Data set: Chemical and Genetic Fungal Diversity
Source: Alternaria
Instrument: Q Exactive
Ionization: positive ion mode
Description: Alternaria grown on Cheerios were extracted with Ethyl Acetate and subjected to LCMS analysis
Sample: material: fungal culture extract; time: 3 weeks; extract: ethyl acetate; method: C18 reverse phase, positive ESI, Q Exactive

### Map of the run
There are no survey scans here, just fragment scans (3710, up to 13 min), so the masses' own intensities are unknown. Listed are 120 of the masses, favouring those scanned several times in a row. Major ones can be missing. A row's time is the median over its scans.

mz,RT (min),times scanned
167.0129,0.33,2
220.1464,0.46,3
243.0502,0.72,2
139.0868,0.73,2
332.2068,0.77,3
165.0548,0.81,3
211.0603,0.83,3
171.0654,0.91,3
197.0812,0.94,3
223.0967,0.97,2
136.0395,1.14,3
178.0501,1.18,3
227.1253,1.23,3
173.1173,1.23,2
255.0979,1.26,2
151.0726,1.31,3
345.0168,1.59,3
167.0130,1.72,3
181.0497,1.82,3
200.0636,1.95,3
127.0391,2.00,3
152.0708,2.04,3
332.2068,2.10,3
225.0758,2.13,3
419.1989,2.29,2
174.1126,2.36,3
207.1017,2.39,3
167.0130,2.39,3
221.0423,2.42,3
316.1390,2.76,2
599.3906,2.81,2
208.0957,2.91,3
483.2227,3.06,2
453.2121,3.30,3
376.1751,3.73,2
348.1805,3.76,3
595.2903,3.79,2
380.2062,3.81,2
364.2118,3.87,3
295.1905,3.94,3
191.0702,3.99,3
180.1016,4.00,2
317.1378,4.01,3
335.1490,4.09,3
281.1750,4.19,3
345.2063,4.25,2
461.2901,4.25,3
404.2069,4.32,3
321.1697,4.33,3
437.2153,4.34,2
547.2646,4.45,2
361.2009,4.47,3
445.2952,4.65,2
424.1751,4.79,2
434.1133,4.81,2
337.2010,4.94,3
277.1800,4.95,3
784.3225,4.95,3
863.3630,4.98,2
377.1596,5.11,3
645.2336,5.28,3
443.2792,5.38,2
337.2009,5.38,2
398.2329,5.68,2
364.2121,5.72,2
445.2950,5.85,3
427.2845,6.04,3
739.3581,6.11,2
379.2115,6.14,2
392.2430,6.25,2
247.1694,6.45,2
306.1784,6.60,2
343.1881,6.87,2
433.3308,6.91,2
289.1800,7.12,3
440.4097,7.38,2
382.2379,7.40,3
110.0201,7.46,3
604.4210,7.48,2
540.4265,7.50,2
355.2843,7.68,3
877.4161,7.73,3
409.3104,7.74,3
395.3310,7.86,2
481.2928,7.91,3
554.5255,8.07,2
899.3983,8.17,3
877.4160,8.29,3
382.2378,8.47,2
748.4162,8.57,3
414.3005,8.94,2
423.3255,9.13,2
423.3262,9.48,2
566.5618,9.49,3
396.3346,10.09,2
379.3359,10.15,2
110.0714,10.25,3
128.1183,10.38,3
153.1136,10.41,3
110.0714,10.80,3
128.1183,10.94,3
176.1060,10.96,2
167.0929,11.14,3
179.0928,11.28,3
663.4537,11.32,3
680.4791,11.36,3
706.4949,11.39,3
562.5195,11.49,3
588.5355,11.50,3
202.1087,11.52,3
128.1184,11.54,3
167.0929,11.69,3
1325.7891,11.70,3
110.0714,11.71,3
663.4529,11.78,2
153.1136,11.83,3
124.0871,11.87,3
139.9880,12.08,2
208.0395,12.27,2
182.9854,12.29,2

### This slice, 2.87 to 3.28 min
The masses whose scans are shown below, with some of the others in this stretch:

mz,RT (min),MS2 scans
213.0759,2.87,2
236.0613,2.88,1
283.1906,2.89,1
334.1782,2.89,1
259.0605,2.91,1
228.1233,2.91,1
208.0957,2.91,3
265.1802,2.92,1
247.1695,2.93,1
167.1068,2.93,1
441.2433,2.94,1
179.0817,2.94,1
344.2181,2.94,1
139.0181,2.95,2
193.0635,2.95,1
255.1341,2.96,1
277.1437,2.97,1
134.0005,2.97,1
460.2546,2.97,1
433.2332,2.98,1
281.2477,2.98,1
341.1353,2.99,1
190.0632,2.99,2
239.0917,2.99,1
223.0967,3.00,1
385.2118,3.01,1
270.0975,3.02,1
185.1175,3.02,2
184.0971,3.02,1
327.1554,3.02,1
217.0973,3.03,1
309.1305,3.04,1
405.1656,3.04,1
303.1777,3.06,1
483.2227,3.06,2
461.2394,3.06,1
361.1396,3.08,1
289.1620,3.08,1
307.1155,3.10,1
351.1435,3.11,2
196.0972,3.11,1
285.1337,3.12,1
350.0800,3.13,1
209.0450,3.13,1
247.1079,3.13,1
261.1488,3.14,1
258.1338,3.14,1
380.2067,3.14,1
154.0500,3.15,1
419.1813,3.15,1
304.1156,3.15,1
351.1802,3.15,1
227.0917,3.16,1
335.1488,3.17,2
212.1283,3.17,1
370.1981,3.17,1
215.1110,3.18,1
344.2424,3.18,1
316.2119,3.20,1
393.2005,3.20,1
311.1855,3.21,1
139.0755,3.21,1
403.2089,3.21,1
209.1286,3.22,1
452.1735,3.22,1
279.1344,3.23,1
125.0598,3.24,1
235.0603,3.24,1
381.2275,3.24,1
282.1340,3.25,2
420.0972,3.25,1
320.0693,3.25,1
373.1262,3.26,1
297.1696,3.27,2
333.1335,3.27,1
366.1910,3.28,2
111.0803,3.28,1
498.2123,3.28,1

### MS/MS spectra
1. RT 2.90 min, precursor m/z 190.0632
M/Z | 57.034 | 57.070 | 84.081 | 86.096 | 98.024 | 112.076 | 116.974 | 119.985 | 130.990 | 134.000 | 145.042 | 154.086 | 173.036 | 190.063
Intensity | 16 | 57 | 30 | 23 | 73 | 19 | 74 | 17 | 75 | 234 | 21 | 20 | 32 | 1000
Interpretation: Likely formula C8H12ClNO2 ([M+H]+, ion C8H13ClNO2+). (p = 0.86).
Peak assignments: m/z 57.034 C3H5O+; m/z 57.070 C4H9+; m/z 84.081 C5H10N+; m/z 86.096 C5H12N+; m/z 98.024 C4H4NO2+ (loss of C4H9Cl); m/z 112.076 C6H10NO+ (loss of C2H3ClO); m/z 116.974 C4H2ClO2+ (loss of C4H11N); m/z 119.985 C3H3ClNO2+ (loss of C5H10); m/z 130.990 C5H4ClO2+ (loss of C3H9N); m/z 134.000 C4H5ClNO2+ (loss of C4H8); m/z 145.042 C7H10ClO+ (loss of CH3NO); m/z 154.086 C8H12NO2+ (loss of HCl); m/z 173.036 C8H10ClO2+ (loss of NH3); m/z 190.063 precursor

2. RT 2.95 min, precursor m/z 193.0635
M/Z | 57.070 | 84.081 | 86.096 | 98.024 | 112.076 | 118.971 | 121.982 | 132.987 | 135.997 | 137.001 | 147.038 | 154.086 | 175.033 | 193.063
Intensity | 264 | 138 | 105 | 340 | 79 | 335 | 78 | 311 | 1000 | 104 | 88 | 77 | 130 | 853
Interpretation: Fragments with one fitting formula: 112.076 C6H10NO+, 86.096 C5H12N+, 84.081 C5H10N+, 57.070 C4H9+.

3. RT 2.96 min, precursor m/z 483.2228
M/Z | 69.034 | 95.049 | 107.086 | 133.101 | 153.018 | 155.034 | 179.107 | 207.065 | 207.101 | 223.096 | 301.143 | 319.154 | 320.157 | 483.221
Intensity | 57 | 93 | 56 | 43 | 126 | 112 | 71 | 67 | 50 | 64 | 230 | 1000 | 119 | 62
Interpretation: Tentative composition C24H35O10+. (p = 0.65).
Peak assignments: m/z 69.034 C4H5O+; m/z 95.049 C6H7O+; m/z 107.086 C8H11+; m/z 133.101 C10H13+; m/z 153.018 C7H5O4+; m/z 155.034 C7H7O4+; m/z 179.107 C11H15O2+; m/z 207.065 C11H11O4+; m/z 207.101 C12H15O3+; m/z 223.096 C12H15O4+; m/z 301.143 C18H21O4+; m/z 319.154 C18H23O5+; m/z 483.221 precursor

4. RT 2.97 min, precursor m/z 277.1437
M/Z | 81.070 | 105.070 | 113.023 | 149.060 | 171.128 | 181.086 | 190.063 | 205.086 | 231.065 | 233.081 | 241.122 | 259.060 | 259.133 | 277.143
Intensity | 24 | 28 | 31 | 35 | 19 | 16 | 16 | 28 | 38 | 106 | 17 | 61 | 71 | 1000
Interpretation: Precursor loses H2O to 259.133, 2 H2O to 241.122. Fragments with one fitting formula: 113.023 C5H5O3+, 105.070 C8H9+, 81.070 C6H9+.

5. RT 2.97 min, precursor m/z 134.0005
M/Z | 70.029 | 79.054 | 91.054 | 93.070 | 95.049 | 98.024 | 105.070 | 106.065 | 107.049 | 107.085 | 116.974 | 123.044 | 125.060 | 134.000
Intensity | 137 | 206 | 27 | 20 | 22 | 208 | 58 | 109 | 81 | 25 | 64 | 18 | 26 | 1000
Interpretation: Tentative composition C4H5ClNO2+. Possibly formed in the source.

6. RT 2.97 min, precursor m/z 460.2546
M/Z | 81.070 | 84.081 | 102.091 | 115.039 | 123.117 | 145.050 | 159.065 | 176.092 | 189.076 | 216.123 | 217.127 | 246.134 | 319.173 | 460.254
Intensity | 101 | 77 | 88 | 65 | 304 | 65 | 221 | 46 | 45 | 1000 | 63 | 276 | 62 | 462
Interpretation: Likely formula C22H37NO9 ([M+H]+, ion C22H38NO9+). (p = 0.70).
Peak assignments: m/z 81.070 C6H9+; m/z 84.081 C5H10N+; m/z 102.091 C5H12NO+; m/z 115.039 C5H7O3+; m/z 123.117 C9H15+; m/z 145.050 C6H9O4+; m/z 159.065 C7H11O4+; m/z 176.092 C7H14NO4+; m/z 189.076 C8H13O5+; m/z 216.123 C10H18NO4+; m/z 246.134 C11H20NO5+; m/z 460.254 precursor

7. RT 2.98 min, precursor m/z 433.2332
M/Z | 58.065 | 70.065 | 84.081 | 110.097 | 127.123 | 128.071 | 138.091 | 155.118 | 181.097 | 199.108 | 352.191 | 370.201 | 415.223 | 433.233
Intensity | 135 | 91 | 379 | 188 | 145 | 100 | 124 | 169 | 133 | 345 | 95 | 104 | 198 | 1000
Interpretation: Precursor loses H2O to 415.223. Candidate ion formulas, none certain: C23H33N2O6+ 0.94. Top candidate: [M+H]+ of C23H32N2O6. If C23H33N2O6+: peaks explained: 415.223 C23H31N2O5+, 370.201 C22H28NO4+, 352.191 C22H26NO3+, 199.108 C9H15N2O3+, 181.097 C9H13N2O2+, 155.118 C8H15N2O+, 138.091 C8H12NO+, 128.071 C6H10NO2+, 127.123 C7H15N2+, 110.097 C7H12N+, 84.081 C5H10N+, 70.065 C4H8N+, 58.065 C3H8N+.

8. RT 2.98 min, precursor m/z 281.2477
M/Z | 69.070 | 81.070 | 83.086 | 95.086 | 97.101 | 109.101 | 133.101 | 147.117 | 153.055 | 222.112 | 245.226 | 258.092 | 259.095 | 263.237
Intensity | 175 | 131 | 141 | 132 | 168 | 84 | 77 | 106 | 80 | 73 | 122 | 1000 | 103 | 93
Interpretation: Ion formula C18H33O2+; adduct and structure open.

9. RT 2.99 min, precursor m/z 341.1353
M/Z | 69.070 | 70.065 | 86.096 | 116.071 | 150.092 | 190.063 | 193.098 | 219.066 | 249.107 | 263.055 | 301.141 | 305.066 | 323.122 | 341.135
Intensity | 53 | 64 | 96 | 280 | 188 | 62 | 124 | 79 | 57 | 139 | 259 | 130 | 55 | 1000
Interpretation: Fragments with one fitting formula: 150.092 C9H12NO+, 116.071 C5H10NO2+, 86.096 C5H12N+, 70.065 C4H8N+, 69.070 C5H9+.

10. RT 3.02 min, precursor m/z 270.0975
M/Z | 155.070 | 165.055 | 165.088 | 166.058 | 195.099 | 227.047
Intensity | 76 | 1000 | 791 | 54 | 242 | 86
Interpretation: Tentative composition C12H16NO6+. Much of the strong signal is not assigned to this ion.

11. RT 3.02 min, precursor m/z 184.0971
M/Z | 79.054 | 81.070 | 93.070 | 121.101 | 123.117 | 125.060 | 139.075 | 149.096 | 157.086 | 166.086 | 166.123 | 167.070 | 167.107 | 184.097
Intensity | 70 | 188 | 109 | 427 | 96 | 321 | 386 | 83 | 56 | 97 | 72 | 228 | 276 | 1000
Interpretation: Likely formula C9H13NO3 ([M+H]+, ion C9H14NO3+). (p = 0.91).
Candidates for C9H13NO3 [M+H]+, with the chance of each: 0.20 3-Aipta, CC(=O)C1=C(O)C(C(C)C)NC1=O; 0.80 other
Peak assignments: m/z 79.054 C6H7+; m/z 81.070 C6H9+; m/z 93.070 C7H9+ (loss of C2H5NO3); m/z 125.060 C7H9O2+ (loss of C2H5NO); m/z 139.075 C8H11O2+ (loss of CH3NO); m/z 157.086 C8H13O3+ (loss of HCN); m/z 166.086 C9H12NO2+ (loss of H2O); m/z 167.070 C9H11O3+ (loss of NH3); m/z 184.097 precursor

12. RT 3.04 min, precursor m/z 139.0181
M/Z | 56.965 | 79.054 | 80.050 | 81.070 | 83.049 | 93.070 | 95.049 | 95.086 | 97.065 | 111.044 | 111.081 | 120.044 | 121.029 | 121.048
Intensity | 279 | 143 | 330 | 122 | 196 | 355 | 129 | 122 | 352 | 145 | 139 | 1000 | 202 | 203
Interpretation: No confident match or formula.

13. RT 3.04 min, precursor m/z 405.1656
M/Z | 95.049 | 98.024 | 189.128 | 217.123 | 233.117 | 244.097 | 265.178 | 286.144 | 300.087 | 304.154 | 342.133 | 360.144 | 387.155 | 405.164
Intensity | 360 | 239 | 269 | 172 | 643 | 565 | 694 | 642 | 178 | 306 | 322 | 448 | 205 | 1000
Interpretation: Precursor loses H2O to 387.155, CH3NO to 360.144. Fragments with one fitting formula: 98.024 C4H4NO2+, 95.049 C6H7O+.

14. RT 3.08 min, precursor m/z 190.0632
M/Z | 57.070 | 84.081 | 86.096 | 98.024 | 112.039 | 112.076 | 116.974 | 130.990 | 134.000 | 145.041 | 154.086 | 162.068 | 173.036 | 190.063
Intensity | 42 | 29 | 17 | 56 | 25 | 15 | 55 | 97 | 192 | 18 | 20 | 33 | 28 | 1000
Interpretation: Likely formula C8H12ClNO2 ([M+H]+, ion C8H13ClNO2+). (p = 0.77).
Peak assignments: m/z 57.070 C4H9+; m/z 84.081 C5H10N+; m/z 86.096 C5H12N+; m/z 98.024 C4H4NO2+ (loss of C4H9Cl); m/z 112.039 C5H6NO2+ (loss of C3H7Cl); m/z 112.076 C6H10NO+ (loss of C2H3ClO); m/z 116.974 C4H2ClO2+ (loss of C4H11N); m/z 130.990 C5H4ClO2+ (loss of C3H9N); m/z 134.000 C4H5ClNO2+ (loss of C4H8); m/z 145.041 C7H10ClO+ (loss of CH3NO); m/z 154.086 C8H12NO2+ (loss of HCl); m/z 162.068 C7H13ClNO+ (loss of CO); m/z 173.036 C8H10ClO2+ (loss of NH3); m/z 190.063 precursor

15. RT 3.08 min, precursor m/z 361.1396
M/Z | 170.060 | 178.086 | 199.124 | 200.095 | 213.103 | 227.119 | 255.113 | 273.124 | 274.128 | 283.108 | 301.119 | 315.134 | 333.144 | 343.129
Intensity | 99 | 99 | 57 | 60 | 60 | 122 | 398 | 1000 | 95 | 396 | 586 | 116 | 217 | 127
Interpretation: Likely formula C18H20N2O6 ([M+H]+, ion C18H21N2O6+). (p = 0.96).
Candidates for C18H20N2O6 [M+H]+, with the chance of each: 0.09 CC1=C(CCC(=O)O)C(=Cc2[nH]c(C=O)c(C)c2CCC(=O)O)NC1=O (in silico); 0.03 Cc1c(-c2[nH]c(C=O)c(CCC(=O)O)c2C)[nH]c(C=O)c1CCC(=O)O (in silico); 0.03 Cc1c(C=O)[nH]c(-c2[nH]c(C=O)c(C)c2CCC(=O)O)c1CCC(=O)O (in silico); 0.85 other
Peak assignments: m/z 170.060 C11H8NO+; m/z 178.086 C10H12NO2+; m/z 199.124 C13H15N2+; m/z 213.103 C13H13N2O+; m/z 227.119 C14H15N2O+; m/z 255.113 C15H15N2O2+; m/z 273.124 C15H17N2O3+ (loss of C3H4O3); m/z 283.108 C16H15N2O3+ (loss of C2H6O3); m/z 301.119 C16H17N2O4+ (loss of C2H4O2); m/z 315.134 C17H19N2O4+ (loss of CH2O2); m/z 333.144 C17H21N2O5+ (loss of CO); m/z 343.129 C18H19N2O5+ (loss of H2O)

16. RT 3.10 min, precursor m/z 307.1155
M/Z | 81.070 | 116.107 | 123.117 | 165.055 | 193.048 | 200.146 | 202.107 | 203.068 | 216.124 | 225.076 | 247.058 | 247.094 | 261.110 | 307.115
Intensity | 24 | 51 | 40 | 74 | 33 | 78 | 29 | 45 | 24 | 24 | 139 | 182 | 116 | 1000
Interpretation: Likely formula C14H20O6 ([M+Na]+, ion C14H20NaO6+). (p = 0.97).
Candidates for C14H20O6 [M+Na]+, with the chance of each: 0.10 C=CC1C(O)OC=C(C(=O)OC)C1CC(=O)OCCC (in silico); 0.90 other
Peak assignments: m/z 81.070 C6H9+; m/z 123.117 C9H15+; m/z 165.055 C9H9O3+; m/z 193.048 C8H10NaO4+; m/z 203.068 C10H12NaO3+; m/z 225.076 C11H13O5+ (loss of C3H7NaO); m/z 247.058 C11H12NaO5+ (loss of C3H8O); m/z 247.094 C12H16NaO4+ (loss of C2H4O2); m/z 261.110 C13H18NaO4+ (loss of CH2O2); m/z 307.115 precursor

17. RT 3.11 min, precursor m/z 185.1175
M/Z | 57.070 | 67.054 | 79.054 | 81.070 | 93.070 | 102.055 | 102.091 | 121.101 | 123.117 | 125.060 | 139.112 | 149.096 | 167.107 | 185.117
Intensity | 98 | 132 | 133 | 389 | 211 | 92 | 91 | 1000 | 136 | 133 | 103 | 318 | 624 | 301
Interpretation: Likely formula C10H16O3 ([M+H]+, ion C10H17O3+). (p = 0.94).
Peak assignments: m/z 57.070 C4H9+; m/z 67.054 C5H7+; m/z 79.054 C6H7+; m/z 81.070 C6H9+; m/z 93.070 C7H9+ (loss of C3H8O3); m/z 121.101 C9H13+ (loss of CH2O2 + H2O); m/z 123.117 C9H15+ (loss of CH2O3); m/z 125.060 C7H9O2+ (loss of C3H8O); m/z 139.112 C9H15O+ (loss of CH2O2); m/z 149.096 C10H13O+ (loss of 2 H2O); m/z 167.107 C10H15O2+ (loss of H2O); m/z 185.117 precursor

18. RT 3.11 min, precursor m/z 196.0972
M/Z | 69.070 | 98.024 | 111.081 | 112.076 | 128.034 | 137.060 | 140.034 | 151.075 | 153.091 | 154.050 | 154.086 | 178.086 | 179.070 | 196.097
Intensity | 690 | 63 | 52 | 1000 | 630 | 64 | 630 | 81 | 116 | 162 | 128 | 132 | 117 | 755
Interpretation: Ion formula C10H14NO3+; adduct and structure open. (p = 0.99).
Peak assignments: m/z 69.070 C5H9+; m/z 98.024 C4H4NO2+ (loss of C6H10O); m/z 111.081 C7H11O+ (loss of C3H3NO2); m/z 112.076 C6H10NO+ (loss of C4H4O2); m/z 128.034 C5H6NO3+ (loss of C5H8); m/z 137.060 C8H9O2+ (loss of C2H5NO); m/z 140.034 C6H6NO3+ (loss of C4H8); m/z 151.075 C9H11O2+ (loss of CH3NO); m/z 153.091 C9H13O2+ (loss of HNCO); m/z 154.050 C7H8NO3+ (loss of C3H6); m/z 154.086 C8H12NO2+ (loss of C2H2O); m/z 178.086 C10H12NO2+ (loss of H2O); m/z 179.070 C10H11O3+ (loss of NH3); m/z 196.097 precursor

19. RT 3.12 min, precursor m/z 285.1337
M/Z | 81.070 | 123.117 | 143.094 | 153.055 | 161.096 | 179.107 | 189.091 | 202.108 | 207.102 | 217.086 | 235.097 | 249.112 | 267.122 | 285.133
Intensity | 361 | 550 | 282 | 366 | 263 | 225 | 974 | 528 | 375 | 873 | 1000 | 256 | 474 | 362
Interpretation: Appears at about the same time as scan 16, and together they fit one molecule, C14H20O6, as [M+Na]+ there and [M+H]+ here. That would make the ion C14H21O6+.
Peak assignments: m/z 81.070 C6H9+; m/z 123.117 C9H15+; m/z 153.055 C8H9O3+; m/z 161.096 C11H13O+; m/z 179.107 C11H15O2+; m/z 189.091 C12H13O2+; m/z 207.102 C12H15O3+ (loss of C2H6O3); m/z 217.086 C13H13O3+; m/z 235.097 C13H15O4+; m/z 249.112 C14H17O4+ (loss of 2 H2O); m/z 267.122 C14H19O5+ (loss of H2O); m/z 285.133 precursor

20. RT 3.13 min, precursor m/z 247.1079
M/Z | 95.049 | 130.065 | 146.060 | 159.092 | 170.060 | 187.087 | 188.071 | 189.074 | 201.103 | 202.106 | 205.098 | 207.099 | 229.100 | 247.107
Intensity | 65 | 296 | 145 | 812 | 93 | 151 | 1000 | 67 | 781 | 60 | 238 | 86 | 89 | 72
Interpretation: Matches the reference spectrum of N-Acetyltryptophan. Formula C13H14N2O3, ion [M+H]+, structure c1ccc2[nH]cc(CC(NC(C)=O)C(=O)O)c2c1. (Organic acids and derivatives / Carboxylic acids and derivatives).
Peak assignments: m/z 130.065 C9H8N+ indolylmethyl (quinolinium); m/z 146.060 C9H8NO+; m/z 159.092 C10H11N2+ tryptophan immonium; m/z 170.060 C11H8NO+ (loss of C2H7NO2); m/z 187.087 C11H11N2O+ (loss of C2H4O2); m/z 188.071 C11H10NO2+ (piece *C(Cc1c[nH]c2ccccc12)C(=O)O); m/z 201.103 C12H13N2O+ (loss of CH2O2); m/z 205.098 C11H13N2O2+ (loss of C2H2O); m/z 247.107 precursor

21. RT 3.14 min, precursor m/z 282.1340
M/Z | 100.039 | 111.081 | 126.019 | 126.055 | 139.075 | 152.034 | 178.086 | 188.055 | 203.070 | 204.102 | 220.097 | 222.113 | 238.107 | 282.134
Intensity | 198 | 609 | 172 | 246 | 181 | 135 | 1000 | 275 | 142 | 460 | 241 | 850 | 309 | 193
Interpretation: Likely formula C14H19NO5 ([M+H]+, ion C14H20NO5+). (p = 0.94).
Peak assignments: m/z 100.039 C4H6NO2+; m/z 111.081 C7H11O+; m/z 126.019 C5H4NO3+; m/z 126.055 C6H8NO2+; m/z 139.075 C8H11O2+; m/z 152.034 C7H6NO3+; m/z 178.086 C10H12NO2+; m/z 188.055 C7H10NO5+ (loss of C7H10); m/z 203.070 C12H11O3+; m/z 204.102 C12H14NO2+ (loss of C2H6O3); m/z 220.097 C12H14NO3+ (loss of C2H6O2); m/z 222.113 C12H16NO3+ (loss of C2H4O2); m/z 238.107 C12H16NO4+ (loss of C2H4O); m/z 282.134 precursor

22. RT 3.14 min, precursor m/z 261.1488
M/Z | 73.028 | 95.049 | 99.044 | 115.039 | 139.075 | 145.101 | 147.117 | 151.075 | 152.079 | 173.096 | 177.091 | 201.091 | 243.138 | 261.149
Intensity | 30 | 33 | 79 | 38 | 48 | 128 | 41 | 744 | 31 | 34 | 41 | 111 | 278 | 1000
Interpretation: Ion formula C16H21O3+; adduct and structure open. (p = 1.00).
Peak assignments: m/z 73.028 C3H5O2+; m/z 95.049 C6H7O+; m/z 99.044 C5H7O2+; m/z 115.039 C5H7O3+; m/z 139.075 C8H11O2+; m/z 145.101 C11H13+; m/z 147.117 C11H15+; m/z 151.075 C9H11O2+; m/z 173.096 C12H13O+ (loss of C4H8O2); m/z 177.091 C11H13O2+ (loss of C5H8O); m/z 201.091 C13H13O2+ (loss of C3H8O); m/z 243.138 C16H19O2+ (loss of H2O); m/z 261.149 precursor

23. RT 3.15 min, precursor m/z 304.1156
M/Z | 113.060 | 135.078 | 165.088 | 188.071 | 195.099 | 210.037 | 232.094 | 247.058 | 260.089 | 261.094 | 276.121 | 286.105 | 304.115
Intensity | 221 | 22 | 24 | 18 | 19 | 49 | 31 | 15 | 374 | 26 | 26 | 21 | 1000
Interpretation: Likely formula C14H19NO5 ([M+Na]+, ion C14H19NNaO5+). (p = 0.94).
Peak assignments: m/z 113.060 C6H9O2+; m/z 135.078 C7H12NaO+; m/z 165.088 C8H14NaO2+; m/z 188.071 C11H10NO2+; m/z 195.099 C9H16NaO3+; m/z 210.037 C7H9NNaO5+ (loss of C7H10); m/z 232.094 C11H15NNaO3+ (loss of C3H4O2); m/z 247.058 C11H12NaO5+ (loss of C3H7N); m/z 260.089 C12H15NNaO4+ (loss of C2H4O); m/z 276.121 C13H19NNaO4+ (loss of CO); m/z 286.105 C14H17NNaO4+ (loss of H2O); m/z 304.115 precursor

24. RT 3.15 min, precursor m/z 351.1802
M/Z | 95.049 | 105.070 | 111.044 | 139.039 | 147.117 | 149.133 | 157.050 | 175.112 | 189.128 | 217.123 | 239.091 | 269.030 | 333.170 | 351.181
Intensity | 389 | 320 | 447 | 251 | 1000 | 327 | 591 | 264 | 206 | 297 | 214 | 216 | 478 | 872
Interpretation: Best formula C19H26O6 as [M+H]+; not identified further.
Peak assignments: m/z 95.049 C6H7O+; m/z 105.070 C8H9+; m/z 111.044 C6H7O2+; m/z 139.039 C7H7O3+; m/z 147.117 C11H15+; m/z 149.133 C11H17+; m/z 157.050 C7H9O4+; m/z 175.112 C12H15O+; m/z 189.128 C13H17O+; m/z 217.123 C14H17O2+; m/z 239.091 C12H15O5+; m/z 333.170 C19H25O5+ (loss of H2O); m/z 351.181 precursor

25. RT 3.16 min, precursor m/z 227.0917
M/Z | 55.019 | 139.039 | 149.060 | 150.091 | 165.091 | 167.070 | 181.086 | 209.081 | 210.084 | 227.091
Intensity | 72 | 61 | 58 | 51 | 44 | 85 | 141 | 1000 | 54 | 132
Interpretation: Likely formula C11H14O5 ([M+H]+, ion C11H15O5+). (p = 0.99). Likely class: Pyrans.
Peak assignments: m/z 55.019 C3H3O+; m/z 139.039 C7H7O3+ (loss of C4H8O2); m/z 149.060 C9H9O2+ (loss of C2H6O3); m/z 165.091 C10H13O2+ (loss of CH2O3); m/z 167.070 C9H11O3+ (loss of C2H4O2); m/z 181.086 C10H13O3+ (loss of CH2O2); m/z 209.081 C11H13O4+ (loss of H2O); m/z 227.091 precursor

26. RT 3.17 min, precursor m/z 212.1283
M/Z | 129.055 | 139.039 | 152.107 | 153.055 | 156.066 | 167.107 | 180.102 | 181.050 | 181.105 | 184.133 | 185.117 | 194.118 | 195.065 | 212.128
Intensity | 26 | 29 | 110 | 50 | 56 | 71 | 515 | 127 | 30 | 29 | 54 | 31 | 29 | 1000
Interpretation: Ion formula C11H18NO3+; adduct and structure open. (p = 1.00).
Peak assignments: m/z 129.055 C6H9O3+ (loss of C5H9N); m/z 139.039 C7H7O3+ (loss of C4H11N); m/z 152.107 C9H14NO+ (loss of C2H4O2); m/z 153.055 C8H9O3+ (loss of C3H9N); m/z 156.066 C7H10NO3+ (loss of C4H8); m/z 167.107 C10H15O2+ (loss of CH3NO); m/z 180.102 C10H14NO2+ (loss of CH4O); m/z 184.133 C10H18NO2+ (loss of CO); m/z 185.117 C10H17O3+ (loss of HCN); m/z 194.118 C11H16NO2+ (loss of H2O); m/z 212.128 precursor

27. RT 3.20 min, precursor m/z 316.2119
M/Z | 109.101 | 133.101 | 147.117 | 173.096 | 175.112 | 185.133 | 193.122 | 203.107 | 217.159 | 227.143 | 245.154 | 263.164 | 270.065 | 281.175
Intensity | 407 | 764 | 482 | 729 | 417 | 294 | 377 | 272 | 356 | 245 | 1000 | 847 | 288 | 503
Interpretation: Likely formula C16H26O5 ([M+NH4]+, ion C16H30NO5+). (p = 0.98).
Peak assignments: m/z 109.101 C8H13+; m/z 133.101 C10H13+; m/z 147.117 C11H15+; m/z 173.096 C12H13O+; m/z 185.133 C14H17+; m/z 203.107 C13H15O2+; m/z 217.159 C15H21O+; m/z 227.143 C16H19O+; m/z 245.154 C16H21O2+; m/z 263.164 C16H23O3+ (loss of 2 H2O + NH3); m/z 281.175 C16H25O4+ (loss of H2O + NH3)

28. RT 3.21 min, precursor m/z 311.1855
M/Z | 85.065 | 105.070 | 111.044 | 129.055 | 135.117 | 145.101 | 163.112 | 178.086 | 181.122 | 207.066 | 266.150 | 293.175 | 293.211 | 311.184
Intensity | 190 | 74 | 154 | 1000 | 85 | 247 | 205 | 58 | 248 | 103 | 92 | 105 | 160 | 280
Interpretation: Ion formula C17H27O5+; adduct and structure open. (p = 0.94).
Peak assignments: m/z 85.065 C5H9O+; m/z 105.070 C8H9+; m/z 111.044 C6H7O2+; m/z 129.055 C6H9O3+; m/z 135.117 C10H15+; m/z 145.101 C11H13+; m/z 163.112 C11H15O+; m/z 181.122 C11H17O2+; m/z 293.175 C17H25O4+ (loss of H2O); m/z 311.184 precursor

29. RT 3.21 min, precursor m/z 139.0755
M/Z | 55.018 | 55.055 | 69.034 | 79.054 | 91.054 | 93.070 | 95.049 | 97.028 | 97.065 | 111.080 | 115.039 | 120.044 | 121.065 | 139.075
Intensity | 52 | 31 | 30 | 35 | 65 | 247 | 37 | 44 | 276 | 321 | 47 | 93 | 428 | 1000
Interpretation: Ion formula C8H11O2+; adduct and structure open. (p = 1.00).
Peak assignments: m/z 55.018 C3H3O+ (loss of C5H8O); m/z 55.055 C4H7+ (loss of C4H4O2); m/z 69.034 C4H5O+ (loss of C4H6O); m/z 79.054 C6H7+ (loss of C2H4O2); m/z 91.054 C7H7+ (loss of CH4O2); m/z 93.070 C7H9+ (loss of CH2O2); m/z 95.049 C6H7O+ (loss of C2H4O); m/z 97.028 C5H5O2+ (loss of C3H6); m/z 97.065 C6H9O+ (loss of C2H2O); m/z 111.080 C7H11O+ (loss of CO); m/z 121.065 C8H9O+ (loss of H2O); m/z 139.075 precursor

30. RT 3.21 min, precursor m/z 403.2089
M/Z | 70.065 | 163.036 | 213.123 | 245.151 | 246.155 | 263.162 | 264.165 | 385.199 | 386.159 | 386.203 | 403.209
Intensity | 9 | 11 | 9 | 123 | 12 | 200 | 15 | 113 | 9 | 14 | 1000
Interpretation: Likely formula C21H32O6 ([M+Na]+, ion C21H32NaO6+). (p = 0.95).
Peak assignments: m/z 163.036 C7H8NaO3+; m/z 245.151 C14H22NaO2+; m/z 263.162 C14H24NaO3+; m/z 385.199 C21H30NaO5+ (loss of H2O); m/z 403.209 precursor

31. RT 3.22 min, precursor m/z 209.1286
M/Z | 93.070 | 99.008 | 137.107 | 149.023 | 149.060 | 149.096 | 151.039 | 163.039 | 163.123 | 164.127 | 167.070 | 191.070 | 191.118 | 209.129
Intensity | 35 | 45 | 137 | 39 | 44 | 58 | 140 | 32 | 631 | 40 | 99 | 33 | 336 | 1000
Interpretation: Ion formula C11H17N2O2+; adduct and structure open. (p = 0.98).
Peak assignments: m/z 93.070 C7H9+; m/z 137.107 C8H13N2+ (loss of C3H4O2); m/z 149.060 C9H9O2+ (loss of C2H8N2); m/z 149.096 C10H13O+ (loss of CH4N2O); m/z 163.123 C10H15N2+ (loss of CH2O2); m/z 191.118 C11H15N2O+ (loss of H2O); m/z 209.129 precursor

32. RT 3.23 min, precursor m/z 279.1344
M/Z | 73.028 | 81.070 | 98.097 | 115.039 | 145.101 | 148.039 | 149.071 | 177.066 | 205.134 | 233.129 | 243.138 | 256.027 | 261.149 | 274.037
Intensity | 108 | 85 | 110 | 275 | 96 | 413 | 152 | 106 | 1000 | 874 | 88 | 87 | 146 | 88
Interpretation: Tentative composition C14H19N2O4+. (p = 0.69).
Peak assignments: m/z 73.028 C3H5O2+; m/z 81.070 C6H9+; m/z 98.097 C6H12N+; m/z 115.039 C5H7O3+; m/z 145.101 C11H13+; m/z 148.039 C8H6NO2+; m/z 149.071 C8H9N2O+; m/z 177.066 C9H9N2O2+; m/z 205.134 C12H17N2O+ (loss of C2H2O3); m/z 233.129 C13H17N2O2+ (loss of CH2O2)

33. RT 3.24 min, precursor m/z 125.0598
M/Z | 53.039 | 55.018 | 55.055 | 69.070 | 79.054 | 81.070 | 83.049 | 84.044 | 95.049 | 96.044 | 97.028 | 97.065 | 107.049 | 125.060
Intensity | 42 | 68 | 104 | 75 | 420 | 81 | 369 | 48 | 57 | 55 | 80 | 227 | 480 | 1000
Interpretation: Ion formula C7H9O2+; adduct and structure open. (p = 1.00).
Peak assignments: m/z 53.039 C4H5+ (loss of C3H4O2); m/z 55.018 C3H3O+ (loss of C4H6O); m/z 55.055 C4H7+ (loss of C3H2O2); m/z 69.070 C5H9+ (loss of C2O2); m/z 79.054 C6H7+ (loss of CH2O2); m/z 81.070 C6H9+ (loss of CO2); m/z 83.049 C5H7O+ (loss of C2H2O); m/z 95.049 C6H7O+ (loss of CH2O); m/z 97.028 C5H5O2+ (loss of C2H4); m/z 97.065 C6H9O+ (loss of CO); m/z 107.049 C7H7O+ (loss of H2O); m/z 125.060 precursor

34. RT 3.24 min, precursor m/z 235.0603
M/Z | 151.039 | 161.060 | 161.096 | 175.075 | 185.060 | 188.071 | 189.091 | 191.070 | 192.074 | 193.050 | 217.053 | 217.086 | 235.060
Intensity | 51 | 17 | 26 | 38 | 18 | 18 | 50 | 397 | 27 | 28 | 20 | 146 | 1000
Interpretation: Likely formula C12H10O5 ([M+H]+, ion C12H11O5+). (p = 0.97).
Candidates for C12H10O5 [M+H]+, with the chance of each: 0.24 COc1ccc2c(CC(=O)O)cc(=O)oc2c1; 0.04 Cc1cc(O)cc2oc(CC(=O)O)cc(=O)c12 (in silico); 0.03 2-(7-hydroxy-8-methyl-2-oxochromen-4-yl)acetic acid, Cc1c(O)ccc2c(CC(=O)O)cc(=O)oc12; 0.69 other
Peak assignments: m/z 151.039 C8H7O3+ (loss of C4H4O2); m/z 161.060 C10H9O2+ (loss of C2H2O3); m/z 191.070 C11H11O3+ (loss of CO2); m/z 193.050 C10H9O4+ (loss of C2H2O); m/z 235.060 precursor

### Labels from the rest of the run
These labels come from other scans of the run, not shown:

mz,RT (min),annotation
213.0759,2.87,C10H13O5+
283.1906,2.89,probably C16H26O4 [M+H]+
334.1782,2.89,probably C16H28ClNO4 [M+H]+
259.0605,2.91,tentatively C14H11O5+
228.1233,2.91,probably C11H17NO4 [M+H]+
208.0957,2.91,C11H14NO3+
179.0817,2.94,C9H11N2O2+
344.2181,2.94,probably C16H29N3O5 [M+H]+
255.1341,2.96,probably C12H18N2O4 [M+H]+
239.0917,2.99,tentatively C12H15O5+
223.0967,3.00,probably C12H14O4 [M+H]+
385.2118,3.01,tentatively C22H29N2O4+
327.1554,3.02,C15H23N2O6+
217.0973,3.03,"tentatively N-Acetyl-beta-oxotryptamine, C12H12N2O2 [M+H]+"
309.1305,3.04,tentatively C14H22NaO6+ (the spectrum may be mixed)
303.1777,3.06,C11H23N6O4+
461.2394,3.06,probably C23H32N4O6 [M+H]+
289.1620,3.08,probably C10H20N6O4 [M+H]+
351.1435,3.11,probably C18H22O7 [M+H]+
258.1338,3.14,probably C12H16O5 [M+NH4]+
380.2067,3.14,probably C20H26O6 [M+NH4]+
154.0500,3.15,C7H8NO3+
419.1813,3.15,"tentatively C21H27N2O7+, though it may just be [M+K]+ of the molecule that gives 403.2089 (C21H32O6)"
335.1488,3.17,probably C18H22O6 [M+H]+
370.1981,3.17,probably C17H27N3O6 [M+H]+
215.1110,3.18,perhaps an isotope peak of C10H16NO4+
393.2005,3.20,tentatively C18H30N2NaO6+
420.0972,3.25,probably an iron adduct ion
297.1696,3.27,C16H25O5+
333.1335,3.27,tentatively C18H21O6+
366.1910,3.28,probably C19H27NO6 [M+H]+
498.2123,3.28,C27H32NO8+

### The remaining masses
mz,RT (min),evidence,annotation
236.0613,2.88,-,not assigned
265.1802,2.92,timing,probably [M+H-H2O]+ of the molecule that gives 283.1906 (C16H26O4)
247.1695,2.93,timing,probably [M+H-2H2O]+ of the molecule that gives 283.1906 (C16H26O4)
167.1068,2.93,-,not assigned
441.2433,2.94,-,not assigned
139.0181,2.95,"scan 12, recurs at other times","not assigned (perhaps background, or a peak's tail)"
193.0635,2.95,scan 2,not assigned
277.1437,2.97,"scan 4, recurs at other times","not assigned (perhaps background, or a peak's tail)"
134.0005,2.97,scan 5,tentatively C4H5ClNO2+
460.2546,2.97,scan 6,probably C22H37NO9 [M+H]+
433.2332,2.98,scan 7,not assigned
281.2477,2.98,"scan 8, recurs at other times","probably C18H33O2+ (perhaps background, or a peak's tail)"
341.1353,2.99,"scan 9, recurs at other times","not assigned (perhaps background, or a peak's tail)"
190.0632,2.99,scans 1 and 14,probably C8H12ClNO2 [M+H]+
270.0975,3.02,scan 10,tentatively C12H16NO6+ (the spectrum may be mixed)
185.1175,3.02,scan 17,probably C10H16O3 [M+H]+
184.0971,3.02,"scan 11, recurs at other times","probably C9H13NO3 [M+H]+ (perhaps background, or a peak's tail)"
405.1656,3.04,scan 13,not assigned
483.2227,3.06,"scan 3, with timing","tentatively C24H35O10+, though it may just be [M+Na]+ of the molecule that gives 461.2394 (C23H32N4O6)"
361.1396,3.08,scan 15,probably C18H20N2O6 [M+H]+
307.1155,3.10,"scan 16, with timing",probably [M+Na]+ of the molecule that gives 285.1337 (C14H20O6)
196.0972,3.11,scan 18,C10H14NO3+
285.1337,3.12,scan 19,probably C14H20O6 [M+H]+
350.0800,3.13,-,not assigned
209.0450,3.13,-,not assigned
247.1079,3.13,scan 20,"putatively N-Acetyltryptophan, C13H14N2O3 [M+H]+"
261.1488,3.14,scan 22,C16H21O3+
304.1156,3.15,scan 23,probably C14H19NO5 [M+Na]+
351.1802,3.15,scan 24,probably C19H26O6 [M+H]+
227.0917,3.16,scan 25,probably C11H14O5 [M+H]+
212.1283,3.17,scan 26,C11H18NO3+
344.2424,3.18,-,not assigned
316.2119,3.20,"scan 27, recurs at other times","probably C16H26O5 [M+NH4]+ (perhaps background, or a peak's tail)"
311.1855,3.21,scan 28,C17H27O5+
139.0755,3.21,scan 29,C8H11O2+
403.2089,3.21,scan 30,probably C21H32O6 [M+Na]+
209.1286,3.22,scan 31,C11H17N2O2+
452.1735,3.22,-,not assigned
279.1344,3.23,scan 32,tentatively C14H19N2O4+
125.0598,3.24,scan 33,C7H9O2+
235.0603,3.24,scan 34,probably C12H10O5 [M+H]+
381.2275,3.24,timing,probably [M+H]+ of the molecule that gives 403.2089 (C21H32O6)
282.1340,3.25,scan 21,probably C14H19NO5 [M+H]+
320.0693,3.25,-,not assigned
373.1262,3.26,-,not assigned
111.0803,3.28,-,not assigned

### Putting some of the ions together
- At 2.89 min, 3 masses probably come from one molecule, C16H26O4: 283.1906 [M+H]+, 265.1802 [M+H-H2O]+ and 247.1695 [M+H-2H2O]+.
- At 3.12 min, 2 masses probably come from one molecule, C14H20O6: 285.1337 [M+H]+ and 307.1155 [M+Na]+.
- At 3.21 min, 2 masses probably come from one molecule, C21H32O6: 403.2089 [M+Na]+ and 381.2275 [M+H]+.